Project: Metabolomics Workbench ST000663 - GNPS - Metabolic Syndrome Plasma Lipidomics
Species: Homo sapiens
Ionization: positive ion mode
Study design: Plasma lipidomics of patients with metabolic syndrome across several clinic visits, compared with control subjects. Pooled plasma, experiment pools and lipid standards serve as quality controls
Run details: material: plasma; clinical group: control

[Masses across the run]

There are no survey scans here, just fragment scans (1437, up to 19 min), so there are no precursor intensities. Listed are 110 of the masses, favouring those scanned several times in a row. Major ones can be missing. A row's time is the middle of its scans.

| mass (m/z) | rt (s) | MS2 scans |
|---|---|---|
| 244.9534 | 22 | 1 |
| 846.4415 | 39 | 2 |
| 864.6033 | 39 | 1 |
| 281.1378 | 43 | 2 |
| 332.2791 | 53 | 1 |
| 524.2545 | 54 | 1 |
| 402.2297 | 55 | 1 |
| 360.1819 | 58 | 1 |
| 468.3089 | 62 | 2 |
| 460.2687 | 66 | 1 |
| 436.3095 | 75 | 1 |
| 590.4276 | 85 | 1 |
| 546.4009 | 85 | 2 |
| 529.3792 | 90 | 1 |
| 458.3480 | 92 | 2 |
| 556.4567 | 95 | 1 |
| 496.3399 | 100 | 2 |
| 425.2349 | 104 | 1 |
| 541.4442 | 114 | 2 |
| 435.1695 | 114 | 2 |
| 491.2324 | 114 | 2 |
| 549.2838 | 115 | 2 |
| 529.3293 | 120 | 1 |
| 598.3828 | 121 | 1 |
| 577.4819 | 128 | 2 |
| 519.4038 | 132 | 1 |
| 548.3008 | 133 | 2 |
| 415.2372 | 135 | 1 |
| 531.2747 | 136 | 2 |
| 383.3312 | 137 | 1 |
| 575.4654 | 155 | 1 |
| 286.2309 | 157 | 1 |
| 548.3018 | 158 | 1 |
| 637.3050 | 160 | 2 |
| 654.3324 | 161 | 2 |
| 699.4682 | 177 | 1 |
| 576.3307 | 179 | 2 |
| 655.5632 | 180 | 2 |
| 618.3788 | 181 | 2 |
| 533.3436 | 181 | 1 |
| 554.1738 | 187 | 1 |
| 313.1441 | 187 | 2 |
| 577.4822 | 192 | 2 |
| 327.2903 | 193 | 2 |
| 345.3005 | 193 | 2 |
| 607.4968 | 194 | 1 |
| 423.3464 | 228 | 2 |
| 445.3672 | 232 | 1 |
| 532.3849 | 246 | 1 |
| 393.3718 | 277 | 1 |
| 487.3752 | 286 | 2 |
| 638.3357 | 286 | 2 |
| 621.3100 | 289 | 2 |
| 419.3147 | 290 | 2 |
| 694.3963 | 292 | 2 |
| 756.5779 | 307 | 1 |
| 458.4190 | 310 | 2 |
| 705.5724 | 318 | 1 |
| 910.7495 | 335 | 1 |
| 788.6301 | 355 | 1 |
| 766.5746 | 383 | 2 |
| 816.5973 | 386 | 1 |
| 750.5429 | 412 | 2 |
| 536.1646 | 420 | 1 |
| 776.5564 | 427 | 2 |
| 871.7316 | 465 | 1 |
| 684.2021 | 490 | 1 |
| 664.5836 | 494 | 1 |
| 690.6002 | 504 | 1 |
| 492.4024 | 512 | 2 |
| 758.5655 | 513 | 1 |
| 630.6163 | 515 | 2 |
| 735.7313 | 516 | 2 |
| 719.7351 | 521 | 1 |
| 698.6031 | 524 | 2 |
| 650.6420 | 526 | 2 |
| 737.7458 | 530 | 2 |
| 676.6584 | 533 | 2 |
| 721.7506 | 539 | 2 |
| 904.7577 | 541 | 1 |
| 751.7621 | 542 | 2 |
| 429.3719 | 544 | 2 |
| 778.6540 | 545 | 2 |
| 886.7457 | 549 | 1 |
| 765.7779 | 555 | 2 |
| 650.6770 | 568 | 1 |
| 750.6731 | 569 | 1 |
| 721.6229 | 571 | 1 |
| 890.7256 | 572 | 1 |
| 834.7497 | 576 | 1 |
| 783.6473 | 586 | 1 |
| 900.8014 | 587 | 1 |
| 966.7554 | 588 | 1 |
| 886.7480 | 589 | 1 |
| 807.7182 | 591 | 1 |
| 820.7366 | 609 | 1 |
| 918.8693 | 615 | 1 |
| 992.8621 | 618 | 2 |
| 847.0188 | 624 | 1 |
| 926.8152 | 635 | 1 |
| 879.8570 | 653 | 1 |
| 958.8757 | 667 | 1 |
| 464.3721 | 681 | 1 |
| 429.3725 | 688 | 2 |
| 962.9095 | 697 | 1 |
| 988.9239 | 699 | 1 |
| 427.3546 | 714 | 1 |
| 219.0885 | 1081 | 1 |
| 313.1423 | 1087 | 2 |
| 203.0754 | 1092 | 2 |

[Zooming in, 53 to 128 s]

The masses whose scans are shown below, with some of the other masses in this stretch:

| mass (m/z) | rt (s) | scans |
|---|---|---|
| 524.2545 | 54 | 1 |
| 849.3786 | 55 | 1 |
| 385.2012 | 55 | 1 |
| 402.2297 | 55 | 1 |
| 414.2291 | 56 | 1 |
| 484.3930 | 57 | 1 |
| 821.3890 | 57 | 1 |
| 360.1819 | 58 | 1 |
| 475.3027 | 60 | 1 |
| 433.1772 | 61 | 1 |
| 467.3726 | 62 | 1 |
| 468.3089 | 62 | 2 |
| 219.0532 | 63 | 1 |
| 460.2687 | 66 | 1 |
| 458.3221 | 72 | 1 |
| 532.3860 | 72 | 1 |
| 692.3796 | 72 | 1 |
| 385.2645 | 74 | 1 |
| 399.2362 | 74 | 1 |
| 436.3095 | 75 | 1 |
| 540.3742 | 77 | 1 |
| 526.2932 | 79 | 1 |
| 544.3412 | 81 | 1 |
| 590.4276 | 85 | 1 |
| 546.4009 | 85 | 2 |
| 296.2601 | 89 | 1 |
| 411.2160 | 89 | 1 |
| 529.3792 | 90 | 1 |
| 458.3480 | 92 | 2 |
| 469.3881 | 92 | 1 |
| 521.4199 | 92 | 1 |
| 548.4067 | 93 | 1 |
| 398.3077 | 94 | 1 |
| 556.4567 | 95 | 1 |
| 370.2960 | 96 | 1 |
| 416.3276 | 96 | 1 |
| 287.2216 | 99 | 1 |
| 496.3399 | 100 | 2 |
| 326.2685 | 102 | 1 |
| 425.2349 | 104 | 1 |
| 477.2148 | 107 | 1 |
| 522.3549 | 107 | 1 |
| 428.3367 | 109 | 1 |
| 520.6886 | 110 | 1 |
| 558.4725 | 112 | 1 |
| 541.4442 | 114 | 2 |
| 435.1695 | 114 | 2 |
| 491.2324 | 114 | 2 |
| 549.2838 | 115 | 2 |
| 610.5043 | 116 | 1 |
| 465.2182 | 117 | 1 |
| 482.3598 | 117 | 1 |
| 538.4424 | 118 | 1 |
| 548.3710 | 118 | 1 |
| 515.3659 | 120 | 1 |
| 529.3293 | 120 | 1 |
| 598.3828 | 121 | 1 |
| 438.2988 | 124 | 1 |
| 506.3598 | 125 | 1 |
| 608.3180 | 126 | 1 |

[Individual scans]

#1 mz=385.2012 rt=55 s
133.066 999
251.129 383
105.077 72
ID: Ion C23H29O5+, likely [M+H]+ of C23H28O5; structure open.
Annotated peaks: m/z 251.129 C14H19O4+; m/z 133.066 C9H9O+

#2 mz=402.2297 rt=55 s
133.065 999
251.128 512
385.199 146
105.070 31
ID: Elutes with scan 1, and the two masses fit one molecule, C23H28O5, as [M+H]+ there and [M+NH4]+ here. That would make the ion C23H32NO5+.
Annotated peaks: m/z 385.199 C23H29O5+ loss of NH3; m/z 251.128 C14H19O4+; m/z 133.065 C9H9O+

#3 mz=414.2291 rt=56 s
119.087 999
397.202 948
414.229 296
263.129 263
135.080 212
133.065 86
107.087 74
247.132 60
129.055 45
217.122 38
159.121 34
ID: Composition C24H32NO5+; not identified further.
Annotated peaks: m/z 414.229 C24H32NO5+ precursor; m/z 397.202 C24H29O5+ loss of NH3; m/z 263.129 C15H19O4+; m/z 247.132 C15H19O3+; m/z 135.080 C9H11O+; m/z 133.065 C9H9O+; m/z 129.055 C6H9O3+; m/z 119.087 C9H11+

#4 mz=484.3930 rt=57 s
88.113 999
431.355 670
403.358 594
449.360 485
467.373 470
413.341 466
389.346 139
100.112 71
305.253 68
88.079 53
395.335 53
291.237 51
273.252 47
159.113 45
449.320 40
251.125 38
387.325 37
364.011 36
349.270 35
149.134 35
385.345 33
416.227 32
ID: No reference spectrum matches. No confident formula. Low-mass fragments fit 100.112 C6H14N+, 88.113 C5H14N+.

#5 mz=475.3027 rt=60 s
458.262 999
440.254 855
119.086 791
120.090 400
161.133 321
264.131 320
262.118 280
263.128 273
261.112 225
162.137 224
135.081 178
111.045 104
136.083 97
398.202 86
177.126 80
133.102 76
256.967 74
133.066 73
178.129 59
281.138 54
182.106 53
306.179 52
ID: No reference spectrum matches. No confident formula. Low-mass fragments fit 161.133 C12H17+, 135.081 C9H11O+, 133.102 C10H13+, 119.086 C9H11+, 111.045 C6H7O2+.

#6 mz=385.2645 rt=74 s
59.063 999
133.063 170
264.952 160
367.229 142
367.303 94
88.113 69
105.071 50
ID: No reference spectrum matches. No confident formula. Low-mass fragments fit 105.071 C8H9+, 88.113 C5H14N+.

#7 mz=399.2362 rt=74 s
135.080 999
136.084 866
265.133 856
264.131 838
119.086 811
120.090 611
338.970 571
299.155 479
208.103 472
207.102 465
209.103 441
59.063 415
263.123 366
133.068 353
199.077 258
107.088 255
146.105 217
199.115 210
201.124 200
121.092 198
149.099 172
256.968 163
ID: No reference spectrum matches. No confident formula. Low-mass fragments fit 119.086 C9H11+.

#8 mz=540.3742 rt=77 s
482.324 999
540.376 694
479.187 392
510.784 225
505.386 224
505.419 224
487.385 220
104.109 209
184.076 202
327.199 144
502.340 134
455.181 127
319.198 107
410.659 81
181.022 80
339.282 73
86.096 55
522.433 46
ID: Ion formula probably C27H50N5O6+. The call may need more than this one scan.

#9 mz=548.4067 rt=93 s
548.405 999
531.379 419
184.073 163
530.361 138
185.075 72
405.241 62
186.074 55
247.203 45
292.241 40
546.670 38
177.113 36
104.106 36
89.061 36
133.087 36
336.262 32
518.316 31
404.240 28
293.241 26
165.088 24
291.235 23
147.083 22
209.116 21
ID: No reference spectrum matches. No confident formula. Neutral losses: NH3 to 531.379. Low-mass fragments fit 133.087 C6H13O3+, 89.061 C4H9O2+.

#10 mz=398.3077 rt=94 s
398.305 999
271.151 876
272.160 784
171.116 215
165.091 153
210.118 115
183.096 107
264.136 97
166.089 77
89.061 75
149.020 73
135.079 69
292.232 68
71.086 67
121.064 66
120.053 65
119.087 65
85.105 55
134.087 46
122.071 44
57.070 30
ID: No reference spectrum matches. No confident formula. Low-mass fragments fit 119.087 C9H11+, 89.061 C4H9O2+, 71.086 C5H11+.

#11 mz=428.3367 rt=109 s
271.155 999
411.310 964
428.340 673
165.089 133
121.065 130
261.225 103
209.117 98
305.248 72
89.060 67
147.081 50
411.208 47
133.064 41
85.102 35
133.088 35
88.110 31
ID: Ion C24H46NO5+, likely [M+NH4]+ of C24H42O5; structure open.
Annotated peaks: m/z 428.340 C24H46NO5+ precursor; m/z 411.310 C24H43O5+ loss of NH3; m/z 271.155 C14H23O5+; m/z 209.117 C12H17O3+; m/z 147.081 C10H11O+; m/z 133.064 C9H9O+; m/z 121.065 C8H9O+

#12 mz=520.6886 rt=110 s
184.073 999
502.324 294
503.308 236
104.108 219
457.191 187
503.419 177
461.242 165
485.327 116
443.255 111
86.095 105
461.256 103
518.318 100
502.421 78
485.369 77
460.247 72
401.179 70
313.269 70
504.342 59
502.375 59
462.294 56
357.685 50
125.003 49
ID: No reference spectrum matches. No confident formula. Low-mass fragments fit 104.108 C5H14NO+, 86.095 C5H12N+. Commonly read as 104.108 (choline), though other structures fit.

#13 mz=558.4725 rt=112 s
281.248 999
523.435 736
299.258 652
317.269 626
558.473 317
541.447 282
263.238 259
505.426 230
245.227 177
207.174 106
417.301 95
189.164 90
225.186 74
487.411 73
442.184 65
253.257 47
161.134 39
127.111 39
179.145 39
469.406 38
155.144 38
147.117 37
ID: Ion formula probably C32H64NO6+.
Annotated peaks: m/z 558.473 C32H64NO6+ precursor; m/z 541.447 C32H61O6+ loss of NH3; m/z 523.435 C32H59O5+ loss of H2O + NH3; m/z 505.426 C32H57O4+ loss of 2 H2O + NH3; m/z 487.411 C32H55O3+; m/z 317.269 C18H37O4+; m/z 299.258 C18H35O3+; m/z 281.248 C18H33O2+; m/z 263.238 C18H31O+; m/z 245.227 C18H29+; m/z 225.186 C14H25O2+; m/z 207.174 C14H23O+; m/z 189.164 C14H21+

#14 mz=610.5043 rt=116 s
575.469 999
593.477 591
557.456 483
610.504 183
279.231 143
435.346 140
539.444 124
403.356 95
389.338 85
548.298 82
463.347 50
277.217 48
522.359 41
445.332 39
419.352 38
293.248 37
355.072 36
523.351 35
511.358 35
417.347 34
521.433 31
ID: Ion C36H68NO6+, likely [M+NH4]+ of C36H64O6; structure open.
Annotated peaks: m/z 610.504 C36H68NO6+ precursor; m/z 593.477 C36H65O6+ loss of NH3; m/z 575.469 C36H63O5+ loss of H2O + NH3; m/z 557.456 C36H61O4+ loss of 2 H2O + NH3; m/z 539.444 C36H59O3+; m/z 435.346 C27H47O4+; m/z 403.356 C27H47O2+; m/z 279.231 C18H31O2+; m/z 277.217 C18H29O2+

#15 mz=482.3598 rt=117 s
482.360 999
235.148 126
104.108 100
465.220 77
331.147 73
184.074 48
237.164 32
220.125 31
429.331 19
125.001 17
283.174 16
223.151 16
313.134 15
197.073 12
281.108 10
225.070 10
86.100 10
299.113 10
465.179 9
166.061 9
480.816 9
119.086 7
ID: Composition C24H53NO6P+; not identified further.

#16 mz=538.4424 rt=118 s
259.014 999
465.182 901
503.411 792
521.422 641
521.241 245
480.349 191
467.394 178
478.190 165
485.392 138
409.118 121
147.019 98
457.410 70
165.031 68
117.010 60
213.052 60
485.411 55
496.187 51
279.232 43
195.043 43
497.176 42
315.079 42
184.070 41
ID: Ion C32H60NO5+, likely [M+NH4]+ of C32H56O5; structure open. Much of the strong signal is not assigned to this ion.

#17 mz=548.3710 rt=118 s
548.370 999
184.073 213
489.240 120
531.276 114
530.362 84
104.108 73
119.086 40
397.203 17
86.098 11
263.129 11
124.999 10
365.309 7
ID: LPC 20:2, C28H54NO7P, [M+H]+; lysophosphatidylcholine by its class-specific fragments. Double-bond position and branching are not determined.
Annotated peaks: m/z 548.370 C28H55NO7P+ precursor; m/z 530.362 C28H53NO6P+ loss of H2O; m/z 263.129 C15H19O4+; m/z 184.073 C5H15NO4P+; m/z 124.999 C2H6O4P+; m/z 119.086 C9H11+; m/z 104.108 C5H14NO+

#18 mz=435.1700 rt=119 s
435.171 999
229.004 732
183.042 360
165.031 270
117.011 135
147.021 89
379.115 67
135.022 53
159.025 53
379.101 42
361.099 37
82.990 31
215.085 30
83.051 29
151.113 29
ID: Ion C19H33O7P2+, likely [M+H]+ of C19H32O7P2; structure open.
Annotated peaks: m/z 435.171 C19H33O7P2+ precursor; m/z 361.099 C15H23O6P2+ loss of C4H10O; m/z 215.085 C17H11+; m/z 165.031 C5H10O4P+; m/z 147.021 C5H8O3P+; m/z 82.990 H4O3P+
Ranked candidates for C19H32O7P2 [M+H]+: CC(C)(C)c1ccc(OP2OCC(CO)(COP(O)O)CO2)c(C(C)(C)C)c1 (in silico): 0.20; none of these: 0.80

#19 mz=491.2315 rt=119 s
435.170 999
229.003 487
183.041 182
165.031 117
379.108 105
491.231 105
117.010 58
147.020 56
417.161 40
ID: Ion formula probably C23H41O7P2+.
Annotated peaks: m/z 491.231 C23H41O7P2+ precursor; m/z 435.170 C19H33O7P2+ loss of C4H8; m/z 417.161 C19H31O6P2+ loss of C4H10O; m/z 379.108 C15H25O7P2+; m/z 229.003 C5H11O6P2+; m/z 165.031 C5H10O4P+; m/z 147.020 C5H8O3P+

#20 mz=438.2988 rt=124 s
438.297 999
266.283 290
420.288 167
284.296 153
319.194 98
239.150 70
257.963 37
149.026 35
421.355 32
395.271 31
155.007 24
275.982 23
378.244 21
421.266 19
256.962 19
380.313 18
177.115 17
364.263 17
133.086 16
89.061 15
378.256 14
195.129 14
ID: Probably LPE O-16:1, C21H44NO6P, as [M+H]+.
Annotated peaks: m/z 438.297 C21H45NO6P+ precursor; m/z 420.288 C21H43NO5P+ loss of H2O; m/z 364.263 C18H39NO4P+ loss of C3H6O2; m/z 284.296 C18H38NO+; m/z 266.283 C18H36N+

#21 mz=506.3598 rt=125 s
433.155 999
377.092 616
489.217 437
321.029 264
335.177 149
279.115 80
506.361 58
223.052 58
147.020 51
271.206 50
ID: Ion formula probably C26H53NO6P+. Much of the strong signal is not assigned to this ion.

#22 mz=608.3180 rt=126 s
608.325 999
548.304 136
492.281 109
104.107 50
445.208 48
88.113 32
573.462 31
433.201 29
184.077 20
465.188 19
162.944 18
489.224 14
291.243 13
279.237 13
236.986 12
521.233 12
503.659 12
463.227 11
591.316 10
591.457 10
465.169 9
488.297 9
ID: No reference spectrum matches. Ranked ion formulas (unconfirmed): C28H51NO11P+ 0.29. Low-mass fragments fit 104.107 C5H14NO+, 88.113 C5H14N+. Commonly read as 104.107 (choline), though other structures fit.

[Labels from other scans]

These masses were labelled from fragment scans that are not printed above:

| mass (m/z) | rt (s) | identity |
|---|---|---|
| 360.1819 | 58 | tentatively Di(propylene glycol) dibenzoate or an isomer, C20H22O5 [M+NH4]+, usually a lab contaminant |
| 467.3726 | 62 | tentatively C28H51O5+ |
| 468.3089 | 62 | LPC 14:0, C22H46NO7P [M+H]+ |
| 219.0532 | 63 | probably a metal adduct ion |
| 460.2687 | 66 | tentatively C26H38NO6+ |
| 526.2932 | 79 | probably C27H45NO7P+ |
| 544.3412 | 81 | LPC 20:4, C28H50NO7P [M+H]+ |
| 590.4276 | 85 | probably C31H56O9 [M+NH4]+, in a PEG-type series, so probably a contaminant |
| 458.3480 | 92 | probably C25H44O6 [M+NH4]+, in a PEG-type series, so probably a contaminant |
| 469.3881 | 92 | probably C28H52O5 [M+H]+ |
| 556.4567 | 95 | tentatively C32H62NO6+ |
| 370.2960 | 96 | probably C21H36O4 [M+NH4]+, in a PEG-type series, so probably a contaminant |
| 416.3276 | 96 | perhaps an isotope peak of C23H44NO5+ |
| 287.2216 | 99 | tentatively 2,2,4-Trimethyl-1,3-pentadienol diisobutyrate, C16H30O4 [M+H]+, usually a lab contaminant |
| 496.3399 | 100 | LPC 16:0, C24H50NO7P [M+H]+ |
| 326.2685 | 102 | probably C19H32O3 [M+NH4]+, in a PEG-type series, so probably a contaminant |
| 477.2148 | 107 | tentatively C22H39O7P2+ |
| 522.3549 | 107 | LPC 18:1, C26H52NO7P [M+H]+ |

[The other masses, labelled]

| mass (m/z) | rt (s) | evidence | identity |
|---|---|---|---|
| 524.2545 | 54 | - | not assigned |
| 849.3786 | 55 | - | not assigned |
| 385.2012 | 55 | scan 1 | probably C23H28O5 [M+H]+ |
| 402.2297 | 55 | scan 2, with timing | probably [M+NH4]+ of the molecule that gives 385.2012 (C23H28O5) |
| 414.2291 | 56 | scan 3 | C24H32NO5+ |
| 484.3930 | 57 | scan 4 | not assigned |
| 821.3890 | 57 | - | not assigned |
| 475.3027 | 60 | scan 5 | not assigned |
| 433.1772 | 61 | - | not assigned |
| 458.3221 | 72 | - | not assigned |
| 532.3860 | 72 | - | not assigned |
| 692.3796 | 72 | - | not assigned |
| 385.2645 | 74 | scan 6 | not assigned |
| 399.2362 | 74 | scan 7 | not assigned |
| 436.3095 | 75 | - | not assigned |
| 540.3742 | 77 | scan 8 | tentatively C27H50N5O6+ |
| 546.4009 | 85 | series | probably an ethoxylated polymer, in a series with steps of C2H4O |
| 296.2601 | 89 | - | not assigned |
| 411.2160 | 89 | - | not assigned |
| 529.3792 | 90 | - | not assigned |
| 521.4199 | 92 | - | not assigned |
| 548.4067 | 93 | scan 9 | not assigned |
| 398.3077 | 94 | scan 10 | not assigned |
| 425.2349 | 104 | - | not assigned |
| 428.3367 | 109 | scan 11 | probably C24H42O5 [M+NH4]+, in a PEG-type series, so probably a contaminant |
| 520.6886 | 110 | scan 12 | not assigned |
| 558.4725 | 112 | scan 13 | tentatively C32H64NO6+ |
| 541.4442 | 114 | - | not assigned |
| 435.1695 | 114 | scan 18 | probably C19H32O7P2 [M+H]+ |
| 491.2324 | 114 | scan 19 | tentatively C23H41O7P2+ |
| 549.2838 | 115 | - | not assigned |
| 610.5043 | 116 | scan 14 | probably C36H64O6 [M+NH4]+ |
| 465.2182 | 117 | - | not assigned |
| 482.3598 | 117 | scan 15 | probably C24H53NO6P+ |
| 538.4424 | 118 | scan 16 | probably C32H56O5 [M+NH4]+ (the spectrum may be mixed) |
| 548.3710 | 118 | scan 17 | LPC 20:2, C28H54NO7P [M+H]+ |
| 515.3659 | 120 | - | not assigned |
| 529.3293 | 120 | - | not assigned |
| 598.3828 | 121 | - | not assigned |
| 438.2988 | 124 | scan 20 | likely LPE O-16:1, C21H44NO6P [M+H]+ |
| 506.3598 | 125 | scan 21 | tentatively C26H53NO6P+ (the spectrum may be mixed) |
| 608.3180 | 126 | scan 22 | not assigned |

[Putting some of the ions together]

- At 55 s, 2 masses probably come from one molecule, C23H28O5: 385.2012 [M+H]+ and 402.2297 [M+NH4]+.